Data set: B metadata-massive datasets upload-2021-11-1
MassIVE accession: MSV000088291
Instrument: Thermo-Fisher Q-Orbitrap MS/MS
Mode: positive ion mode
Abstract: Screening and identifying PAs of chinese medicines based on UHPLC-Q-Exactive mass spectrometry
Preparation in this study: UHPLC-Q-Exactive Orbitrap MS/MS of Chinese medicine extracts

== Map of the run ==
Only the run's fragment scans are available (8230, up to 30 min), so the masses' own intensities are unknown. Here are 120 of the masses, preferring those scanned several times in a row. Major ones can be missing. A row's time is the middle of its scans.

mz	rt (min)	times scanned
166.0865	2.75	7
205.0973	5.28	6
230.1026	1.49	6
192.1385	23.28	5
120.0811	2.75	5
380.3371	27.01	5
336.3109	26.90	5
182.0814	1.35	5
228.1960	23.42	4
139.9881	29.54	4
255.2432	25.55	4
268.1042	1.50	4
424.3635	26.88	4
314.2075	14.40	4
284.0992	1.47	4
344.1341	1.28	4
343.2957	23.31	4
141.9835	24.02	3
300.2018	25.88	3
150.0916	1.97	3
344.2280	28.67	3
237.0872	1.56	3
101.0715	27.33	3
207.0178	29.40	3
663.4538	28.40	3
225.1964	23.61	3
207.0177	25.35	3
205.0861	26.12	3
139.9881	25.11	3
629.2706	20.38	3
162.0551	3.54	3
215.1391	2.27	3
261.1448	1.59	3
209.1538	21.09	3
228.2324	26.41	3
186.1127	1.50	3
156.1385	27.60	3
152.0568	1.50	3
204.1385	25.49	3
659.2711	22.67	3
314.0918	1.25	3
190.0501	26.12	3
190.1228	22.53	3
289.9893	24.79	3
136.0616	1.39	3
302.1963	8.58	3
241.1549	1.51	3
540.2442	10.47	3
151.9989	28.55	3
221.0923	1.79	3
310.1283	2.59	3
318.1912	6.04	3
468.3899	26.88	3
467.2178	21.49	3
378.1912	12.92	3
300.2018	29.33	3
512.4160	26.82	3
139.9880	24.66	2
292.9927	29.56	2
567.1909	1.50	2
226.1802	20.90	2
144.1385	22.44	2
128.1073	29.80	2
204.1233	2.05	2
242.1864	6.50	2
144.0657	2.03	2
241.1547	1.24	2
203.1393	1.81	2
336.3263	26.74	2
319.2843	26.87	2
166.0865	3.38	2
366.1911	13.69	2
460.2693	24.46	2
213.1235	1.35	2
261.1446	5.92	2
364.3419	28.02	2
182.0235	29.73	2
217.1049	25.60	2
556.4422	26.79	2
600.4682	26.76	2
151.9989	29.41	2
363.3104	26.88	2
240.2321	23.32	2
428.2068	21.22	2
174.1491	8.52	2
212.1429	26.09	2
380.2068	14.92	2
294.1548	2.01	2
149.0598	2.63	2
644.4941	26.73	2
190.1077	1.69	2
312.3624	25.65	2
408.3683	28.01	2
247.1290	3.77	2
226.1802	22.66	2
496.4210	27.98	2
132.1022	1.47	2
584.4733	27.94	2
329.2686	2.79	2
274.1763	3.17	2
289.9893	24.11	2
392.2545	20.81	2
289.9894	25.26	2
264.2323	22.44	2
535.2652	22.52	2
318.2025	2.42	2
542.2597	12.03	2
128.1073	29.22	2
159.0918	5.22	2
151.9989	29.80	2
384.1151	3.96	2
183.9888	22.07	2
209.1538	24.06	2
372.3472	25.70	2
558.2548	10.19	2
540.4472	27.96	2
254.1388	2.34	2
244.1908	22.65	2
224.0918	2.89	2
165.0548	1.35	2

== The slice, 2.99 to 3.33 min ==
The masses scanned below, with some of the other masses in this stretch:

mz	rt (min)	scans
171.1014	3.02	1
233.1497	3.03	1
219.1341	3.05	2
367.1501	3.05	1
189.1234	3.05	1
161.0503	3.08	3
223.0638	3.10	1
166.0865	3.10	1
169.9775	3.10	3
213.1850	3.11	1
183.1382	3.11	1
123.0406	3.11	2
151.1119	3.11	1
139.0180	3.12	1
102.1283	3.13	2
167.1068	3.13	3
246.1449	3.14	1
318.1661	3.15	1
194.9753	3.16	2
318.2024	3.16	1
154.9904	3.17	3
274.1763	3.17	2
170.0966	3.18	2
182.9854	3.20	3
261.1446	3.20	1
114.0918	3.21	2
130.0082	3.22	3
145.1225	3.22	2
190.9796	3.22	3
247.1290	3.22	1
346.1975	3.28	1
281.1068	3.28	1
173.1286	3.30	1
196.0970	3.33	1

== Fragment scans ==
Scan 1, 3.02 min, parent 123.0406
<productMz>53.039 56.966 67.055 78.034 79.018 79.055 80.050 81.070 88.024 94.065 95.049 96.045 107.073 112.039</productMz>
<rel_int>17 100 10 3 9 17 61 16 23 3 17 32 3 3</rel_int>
Fragments with one fitting formula: 67.055 C5H7+. No formula scored well. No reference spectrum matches.

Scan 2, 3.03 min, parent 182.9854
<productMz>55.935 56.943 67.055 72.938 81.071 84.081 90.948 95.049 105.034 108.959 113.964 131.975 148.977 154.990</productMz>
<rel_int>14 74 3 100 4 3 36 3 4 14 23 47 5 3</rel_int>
Reads as inorganic or metal-containing ion. Confidence 0.80.

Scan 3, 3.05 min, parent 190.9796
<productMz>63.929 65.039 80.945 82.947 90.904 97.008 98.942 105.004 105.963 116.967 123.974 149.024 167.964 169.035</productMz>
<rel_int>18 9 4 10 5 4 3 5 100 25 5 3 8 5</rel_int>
Likely calcium adduct ion: CaC3H7N2O3S+. Confidence 0.53.

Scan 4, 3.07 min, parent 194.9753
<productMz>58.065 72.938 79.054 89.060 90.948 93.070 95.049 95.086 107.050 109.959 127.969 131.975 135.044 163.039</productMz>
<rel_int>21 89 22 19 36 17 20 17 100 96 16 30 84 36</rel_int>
No formula scored well. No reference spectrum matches.

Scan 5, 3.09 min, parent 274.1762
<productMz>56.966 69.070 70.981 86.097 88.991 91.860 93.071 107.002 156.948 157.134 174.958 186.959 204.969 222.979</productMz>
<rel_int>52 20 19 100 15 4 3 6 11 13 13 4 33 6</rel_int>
Ion formula C12H24N3O4+; adduct and structure open. Another ion of the same compound would help confirm this. Much of the strong signal is not assigned to this ion.

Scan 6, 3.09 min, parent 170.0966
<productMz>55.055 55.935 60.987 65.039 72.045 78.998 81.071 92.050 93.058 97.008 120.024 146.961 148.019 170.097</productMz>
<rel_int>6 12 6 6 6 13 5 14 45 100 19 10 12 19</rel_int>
Ion formula C12H12N+; adduct and structure open.

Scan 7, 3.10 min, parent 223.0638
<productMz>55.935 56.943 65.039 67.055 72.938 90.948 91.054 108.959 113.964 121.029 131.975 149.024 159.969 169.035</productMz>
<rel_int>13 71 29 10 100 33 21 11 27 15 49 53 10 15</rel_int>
Likely iron adduct ion: FeC8H15N4+. Confidence 0.82.

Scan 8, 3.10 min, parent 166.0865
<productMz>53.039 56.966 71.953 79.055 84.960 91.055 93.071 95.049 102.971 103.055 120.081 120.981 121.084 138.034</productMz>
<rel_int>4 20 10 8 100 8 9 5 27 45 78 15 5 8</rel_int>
Likely Phenylalanine, NC(Cc1ccccc1)C(=O)O (C9H11NO2, [M+H]+). Much of the strong signal is not assigned to this ion.

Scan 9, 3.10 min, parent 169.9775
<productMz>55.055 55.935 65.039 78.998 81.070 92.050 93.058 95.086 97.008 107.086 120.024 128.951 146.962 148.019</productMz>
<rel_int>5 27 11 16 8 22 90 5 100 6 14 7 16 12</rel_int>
No formula scored well. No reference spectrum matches.

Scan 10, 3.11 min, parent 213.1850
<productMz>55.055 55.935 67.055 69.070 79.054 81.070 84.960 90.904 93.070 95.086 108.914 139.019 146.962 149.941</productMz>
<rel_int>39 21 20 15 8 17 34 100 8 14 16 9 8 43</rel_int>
C13H25O2+; most likely C13H24O2 as [M+H]+. No structure assigned. Much of the strong signal is not assigned to this ion.

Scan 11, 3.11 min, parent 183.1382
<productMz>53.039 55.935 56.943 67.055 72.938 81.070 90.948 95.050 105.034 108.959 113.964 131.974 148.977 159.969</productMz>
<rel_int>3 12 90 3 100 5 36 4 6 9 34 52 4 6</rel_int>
Tentative composition C11H19O2+. The call may need more than this one scan. Much of the strong signal is not assigned to this ion.

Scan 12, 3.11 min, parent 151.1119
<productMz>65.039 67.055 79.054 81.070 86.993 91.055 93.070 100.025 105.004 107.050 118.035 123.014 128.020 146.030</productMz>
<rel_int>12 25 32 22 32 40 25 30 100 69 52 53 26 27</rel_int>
Ion formula C10H15O+; adduct and structure open. Much of the strong signal is not assigned to this ion.

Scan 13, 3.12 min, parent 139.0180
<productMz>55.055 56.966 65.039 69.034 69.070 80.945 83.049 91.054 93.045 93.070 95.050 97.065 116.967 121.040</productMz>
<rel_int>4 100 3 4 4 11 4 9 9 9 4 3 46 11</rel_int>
Fragments with one fitting formula: 93.045 C5H5N2+. No formula scored well. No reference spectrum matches.

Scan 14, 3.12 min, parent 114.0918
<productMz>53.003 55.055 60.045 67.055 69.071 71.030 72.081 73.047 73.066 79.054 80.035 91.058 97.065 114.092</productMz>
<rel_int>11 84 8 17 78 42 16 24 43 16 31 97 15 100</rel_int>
Ion formula C6H12NO+; adduct and structure open. Confidence 0.99.
Fragment ions:
  53.003 C3HO+
  55.055 C4H7+ (loss of C2H5NO)
  60.045 C2H6NO+ (loss of C4H6)
  67.055 C5H7+ (loss of CH5NO)
  69.071 C5H9+ (loss of CH3NO)
  72.081 C4H10N+ (loss of C2H2O)
  73.066 C4H9O+ (loss of C2H3N)
  79.054 C6H7+ (loss of H2O + NH3)
  97.065 C6H9O+ (loss of NH3)
  114.092 precursor

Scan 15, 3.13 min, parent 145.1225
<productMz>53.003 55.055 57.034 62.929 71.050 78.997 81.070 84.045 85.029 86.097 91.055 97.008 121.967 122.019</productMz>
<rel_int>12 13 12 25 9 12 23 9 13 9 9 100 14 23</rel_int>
C8H17O2+; most likely C8H16O2 as [M+H]+. No structure assigned. Much of the strong signal is not assigned to this ion.

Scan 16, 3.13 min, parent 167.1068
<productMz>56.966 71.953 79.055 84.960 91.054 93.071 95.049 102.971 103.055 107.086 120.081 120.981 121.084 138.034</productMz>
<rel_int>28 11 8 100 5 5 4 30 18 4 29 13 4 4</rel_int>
Fragments with one fitting formula: 120.081 C8H10N+, 79.055 C6H7+. Commonly read as 120.081 (phenylalanine immonium), though other structures fit. No formula scored well. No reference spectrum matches.

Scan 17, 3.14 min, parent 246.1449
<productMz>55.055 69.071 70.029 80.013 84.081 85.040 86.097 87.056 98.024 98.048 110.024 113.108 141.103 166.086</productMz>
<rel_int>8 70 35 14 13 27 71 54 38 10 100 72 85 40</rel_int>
[M+H]+ of C10H19N3O4; a weak lead is Asn-Leu, CC(C)CC(NC(=O)C(N)CC(N)=O)C(=O)O or something close to it. Confidence 0.60.
Fragment ions:
  55.055 C4H7+ (loss of C6H13N3O4)
  69.071 C5H9+ (loss of C5H11N3O4)
  70.029 C3H4NO+ (loss of C7H16N2O3)
  80.013 C4H2NO+
  84.081 C5H10N+ (loss of C5H10N2O4)
  85.040 C3H5N2O+ (loss of C7H15NO3)
  86.097 C5H12N+ (loss of C5H8N2O4)
  87.056 C3H7N2O+ (loss of C7H13NO3)
  98.024 C4H4NO2+ (loss of C6H16N2O2)
  110.024 C5H4NO2+
  113.108 C6H13N2+ (loss of C4H7NO4)
  141.103 C7H13N2O+ (loss of C3H7NO3)
  166.086 C9H12NO2+

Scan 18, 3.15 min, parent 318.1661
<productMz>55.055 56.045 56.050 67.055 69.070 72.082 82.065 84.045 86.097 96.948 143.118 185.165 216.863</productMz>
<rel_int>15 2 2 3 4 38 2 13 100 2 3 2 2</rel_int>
C13H24N3O6+; most likely C13H23N3O6 as [M+H]+. No structure assigned. Confidence 0.92.
Fragment ions:
  55.055 C4H7+
  72.082 C4H10N+
  84.045 C4H6NO+
  86.097 C5H12N+

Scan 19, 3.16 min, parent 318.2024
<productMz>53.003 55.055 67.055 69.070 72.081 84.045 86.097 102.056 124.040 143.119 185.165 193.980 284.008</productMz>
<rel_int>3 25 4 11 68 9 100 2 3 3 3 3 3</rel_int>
C14H28N3O5+; most likely C14H27N3O5 as [M+H]+. No structure assigned. Confidence 0.96.
Fragment ions:
  55.055 C4H7+
  67.055 C5H7+
  69.070 C5H9+
  72.081 C4H10N+
  84.045 C4H6NO+
  86.097 C5H12N+
Possible structures for C14H27N3O5 [M+H]+ (probability):
  0.13 Val-Ile-Ser, CCC(C)C(NC(=O)C(N)C(C)C)C(=O)NC(CO)C(=O)O
  0.06 Val-Leu-Ser, CC(C)CC(NC(=O)C(N)C(C)C)C(=O)NC(CO)C(=O)O
  0.06 Ile-Val-Ser, CCC(C)C(N)C(=O)NC(C(=O)NC(CO)C(=O)O)C(C)C
  0.03 Leu-Val-Ser, CC(C)CC(N)C(=O)NC(C(=O)NC(CO)C(=O)O)C(C)C
  0.72 none of these

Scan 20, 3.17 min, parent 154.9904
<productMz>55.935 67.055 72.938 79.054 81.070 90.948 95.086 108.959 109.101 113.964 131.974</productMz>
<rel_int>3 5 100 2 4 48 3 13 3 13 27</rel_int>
Reads as inorganic or metal-containing ion. Confidence 0.80.

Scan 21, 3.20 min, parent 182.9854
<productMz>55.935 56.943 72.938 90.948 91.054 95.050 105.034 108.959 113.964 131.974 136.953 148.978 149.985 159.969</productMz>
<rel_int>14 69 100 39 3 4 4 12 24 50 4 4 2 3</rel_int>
Reads as inorganic or metal-containing ion. Confidence 0.80.

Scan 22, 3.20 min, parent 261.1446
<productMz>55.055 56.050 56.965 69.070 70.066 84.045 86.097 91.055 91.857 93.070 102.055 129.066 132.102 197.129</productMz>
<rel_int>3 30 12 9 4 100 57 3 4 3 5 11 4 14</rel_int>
C11H21N2O5+; most likely C11H20N2O5 as [M+H]+. No structure assigned. Confidence 0.94.
Fragment ions:
  56.050 C3H6N+
  69.070 C5H9+ (loss of C6H12N2O5)
  70.066 C4H8N+ (loss of C7H13NO5)
  84.045 C4H6NO+ (loss of C7H15NO4)
  86.097 C5H12N+ (loss of C6H9NO5)
  102.055 C4H8NO2+ (loss of C7H13NO3)
  129.066 C5H9N2O2+ (loss of C6H12O3)
  132.102 C6H14NO2+ (loss of C5H7NO3)
  197.129 C10H17N2O2+ (loss of CH2O2 + H2O)
Possible structures for C11H20N2O5 [M+H]+ (probability):
  0.35 Glu-Leu, CC(C)CC(NC(=O)C(N)CCC(=O)O)C(=O)O
  0.65 none of these

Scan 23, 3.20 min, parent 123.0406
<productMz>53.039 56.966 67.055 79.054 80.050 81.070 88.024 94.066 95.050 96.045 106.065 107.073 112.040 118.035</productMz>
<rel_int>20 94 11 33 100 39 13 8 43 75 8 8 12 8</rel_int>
Fragments with one fitting formula: 67.055 C5H7+. No formula scored well. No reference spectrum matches.

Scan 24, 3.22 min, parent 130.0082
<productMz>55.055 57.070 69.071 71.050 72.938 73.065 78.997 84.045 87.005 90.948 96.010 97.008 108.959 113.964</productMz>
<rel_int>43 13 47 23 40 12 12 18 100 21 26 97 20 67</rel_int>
No formula scored well. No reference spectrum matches.

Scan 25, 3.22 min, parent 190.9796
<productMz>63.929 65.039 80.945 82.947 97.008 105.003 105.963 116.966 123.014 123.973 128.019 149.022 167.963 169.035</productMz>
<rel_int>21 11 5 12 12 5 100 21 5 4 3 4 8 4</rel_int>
Likely calcium adduct ion: CaC3H7N2O3S+. Confidence 0.53.

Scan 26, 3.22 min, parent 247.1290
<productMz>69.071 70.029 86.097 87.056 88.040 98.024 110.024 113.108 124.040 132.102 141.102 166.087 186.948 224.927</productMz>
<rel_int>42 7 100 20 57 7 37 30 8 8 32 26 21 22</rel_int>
aspartylleucine, CC(C)CC(NC(=O)C(N)CC(=O)O)C(=O)O or a close isomer (C10H18N2O5, [M+H]+). Confidence 0.90.
Fragment ions:
  69.071 C5H9+ (loss of C5H10N2O5)
  70.029 C3H4NO+ (loss of C7H15NO4)
  86.097 C5H12N+ (loss of C5H7NO5)
  87.056 C3H7N2O+ (loss of C7H12O4)
  88.040 C3H6NO2+ (loss of C7H13NO3)
  98.024 C4H4NO2+ (loss of C6H15NO3)
  110.024 C5H4NO2+
  113.108 C6H13N2+ (loss of C4H6O5)
  124.040 C6H6NO2+
  132.102 C6H14NO2+ (loss of C4H5NO3)
  141.102 C7H13N2O+ (loss of C3H6O4)
  166.087 C9H12NO2+
Possible structures for C10H18N2O5 [M+H]+ (probability):
  0.31 aspartylleucine, CC(C)CC(NC(=O)C(N)CC(=O)O)C(=O)O
  0.08 Asp-Ile, CCC(C)C(NC(=O)C(N)CC(=O)O)C(=O)O
  0.61 none of these

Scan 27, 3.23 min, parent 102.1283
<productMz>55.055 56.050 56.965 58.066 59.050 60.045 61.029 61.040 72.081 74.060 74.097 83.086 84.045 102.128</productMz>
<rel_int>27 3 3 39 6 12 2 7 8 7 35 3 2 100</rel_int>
Precursor loses C2H4 to 74.097. Fragments with one fitting formula: 72.081 C4H10N+. No formula scored well. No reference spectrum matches.

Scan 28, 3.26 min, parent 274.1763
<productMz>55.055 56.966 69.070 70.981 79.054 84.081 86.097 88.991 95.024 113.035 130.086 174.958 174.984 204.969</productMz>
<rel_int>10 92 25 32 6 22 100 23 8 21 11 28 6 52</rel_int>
Fragments with one fitting formula: 130.086 C6H12NO2+, 113.035 C4H5N2O2+, 86.097 C5H12N+, 84.081 C5H10N+, 79.054 C6H7+, 69.070 C5H9+, 55.055 C4H7+. Commonly read as 86.097 (leucine or isoleucine immonium), 84.081 (lysine or pipecolate immonium), though other structures fit. No formula scored well. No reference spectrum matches.

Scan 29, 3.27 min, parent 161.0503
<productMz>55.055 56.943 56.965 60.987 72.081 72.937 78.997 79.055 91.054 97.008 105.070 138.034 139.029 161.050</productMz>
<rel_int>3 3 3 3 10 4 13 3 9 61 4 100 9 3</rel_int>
No formula scored well. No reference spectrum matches.

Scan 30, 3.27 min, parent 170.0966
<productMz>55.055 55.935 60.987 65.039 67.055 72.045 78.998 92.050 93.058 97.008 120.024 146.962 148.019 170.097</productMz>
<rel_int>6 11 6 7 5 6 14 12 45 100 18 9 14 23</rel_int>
Ion formula C12H12N+; adduct and structure open.

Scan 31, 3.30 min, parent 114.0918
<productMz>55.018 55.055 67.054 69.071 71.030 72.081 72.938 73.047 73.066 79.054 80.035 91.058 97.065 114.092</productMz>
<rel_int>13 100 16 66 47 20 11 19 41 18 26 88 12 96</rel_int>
Ion formula C6H12NO+; adduct and structure open. Confidence 0.99.
Fragment ions:
  55.018 C3H3O+ (loss of C3H9N)
  55.055 C4H7+ (loss of C2H5NO)
  67.054 C5H7+ (loss of CH5NO)
  69.071 C5H9+ (loss of CH3NO)
  72.081 C4H10N+ (loss of C2H2O)
  73.066 C4H9O+ (loss of C2H3N)
  79.054 C6H7+ (loss of H2O + NH3)
  97.065 C6H9O+ (loss of NH3)
  114.092 precursor

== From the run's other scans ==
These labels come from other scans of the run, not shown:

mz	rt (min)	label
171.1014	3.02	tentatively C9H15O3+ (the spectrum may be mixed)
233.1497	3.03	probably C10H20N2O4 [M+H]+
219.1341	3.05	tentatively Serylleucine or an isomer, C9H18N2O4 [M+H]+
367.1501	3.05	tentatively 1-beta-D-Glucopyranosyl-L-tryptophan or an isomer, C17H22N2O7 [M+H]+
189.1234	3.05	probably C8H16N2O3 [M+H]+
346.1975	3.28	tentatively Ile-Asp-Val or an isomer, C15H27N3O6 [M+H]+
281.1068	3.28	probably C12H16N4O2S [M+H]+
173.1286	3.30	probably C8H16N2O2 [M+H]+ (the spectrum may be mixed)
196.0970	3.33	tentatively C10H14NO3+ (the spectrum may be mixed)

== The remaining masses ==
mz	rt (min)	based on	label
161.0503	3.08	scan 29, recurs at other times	unknown (perhaps background, or a peak's tail)
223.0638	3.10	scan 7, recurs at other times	probably an iron adduct ion (perhaps background, or a peak's tail)
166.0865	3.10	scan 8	likely Phenylalanine, C9H11NO2 [M+H]+ (the spectrum may be mixed)
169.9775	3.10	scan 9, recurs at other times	unknown (perhaps background, or a peak's tail)
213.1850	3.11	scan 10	probably C13H24O2 [M+H]+ (the spectrum may be mixed)
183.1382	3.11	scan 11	tentatively C11H19O2+ (the spectrum may be mixed)
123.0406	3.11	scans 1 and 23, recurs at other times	unknown (perhaps background, or a peak's tail)
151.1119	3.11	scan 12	probably C10H15O+ (the spectrum may be mixed)
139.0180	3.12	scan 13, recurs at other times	unknown (perhaps background, or a peak's tail)
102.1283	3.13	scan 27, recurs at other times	unknown (perhaps background, or a peak's tail)
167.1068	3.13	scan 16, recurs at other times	unknown (perhaps background, or a peak's tail)
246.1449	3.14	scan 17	tentatively Asn-Leu or an isomer, C10H19N3O4 [M+H]+
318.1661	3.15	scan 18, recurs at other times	probably C13H23N3O6 [M+H]+ (perhaps background, or a peak's tail)
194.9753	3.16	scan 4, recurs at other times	unknown (perhaps background, or a peak's tail)
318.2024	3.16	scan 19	probably C14H27N3O5 [M+H]+
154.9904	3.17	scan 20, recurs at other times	probably an inorganic or metal-containing ion (perhaps background, or a peak's tail)
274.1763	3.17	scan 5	probably C12H24N3O4+ (the spectrum may be mixed)
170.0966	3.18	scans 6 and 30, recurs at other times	probably C12H12N+ (perhaps background, or a peak's tail)
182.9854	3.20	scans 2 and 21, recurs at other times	probably an inorganic or metal-containing ion (perhaps background, or a peak's tail)
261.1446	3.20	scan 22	probably C11H20N2O5 [M+H]+
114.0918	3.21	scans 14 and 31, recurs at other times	C6H12NO+ (perhaps background, or a peak's tail)
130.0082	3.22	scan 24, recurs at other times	unknown (perhaps background, or a peak's tail)
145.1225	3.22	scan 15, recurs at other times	probably C8H16O2 [M+H]+ (the spectrum may be mixed) (perhaps background, or a peak's tail)
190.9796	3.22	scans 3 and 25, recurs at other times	probably a calcium adduct ion (perhaps background, or a peak's tail)
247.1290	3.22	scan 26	aspartylleucine or an isomer, C10H18N2O5 [M+H]+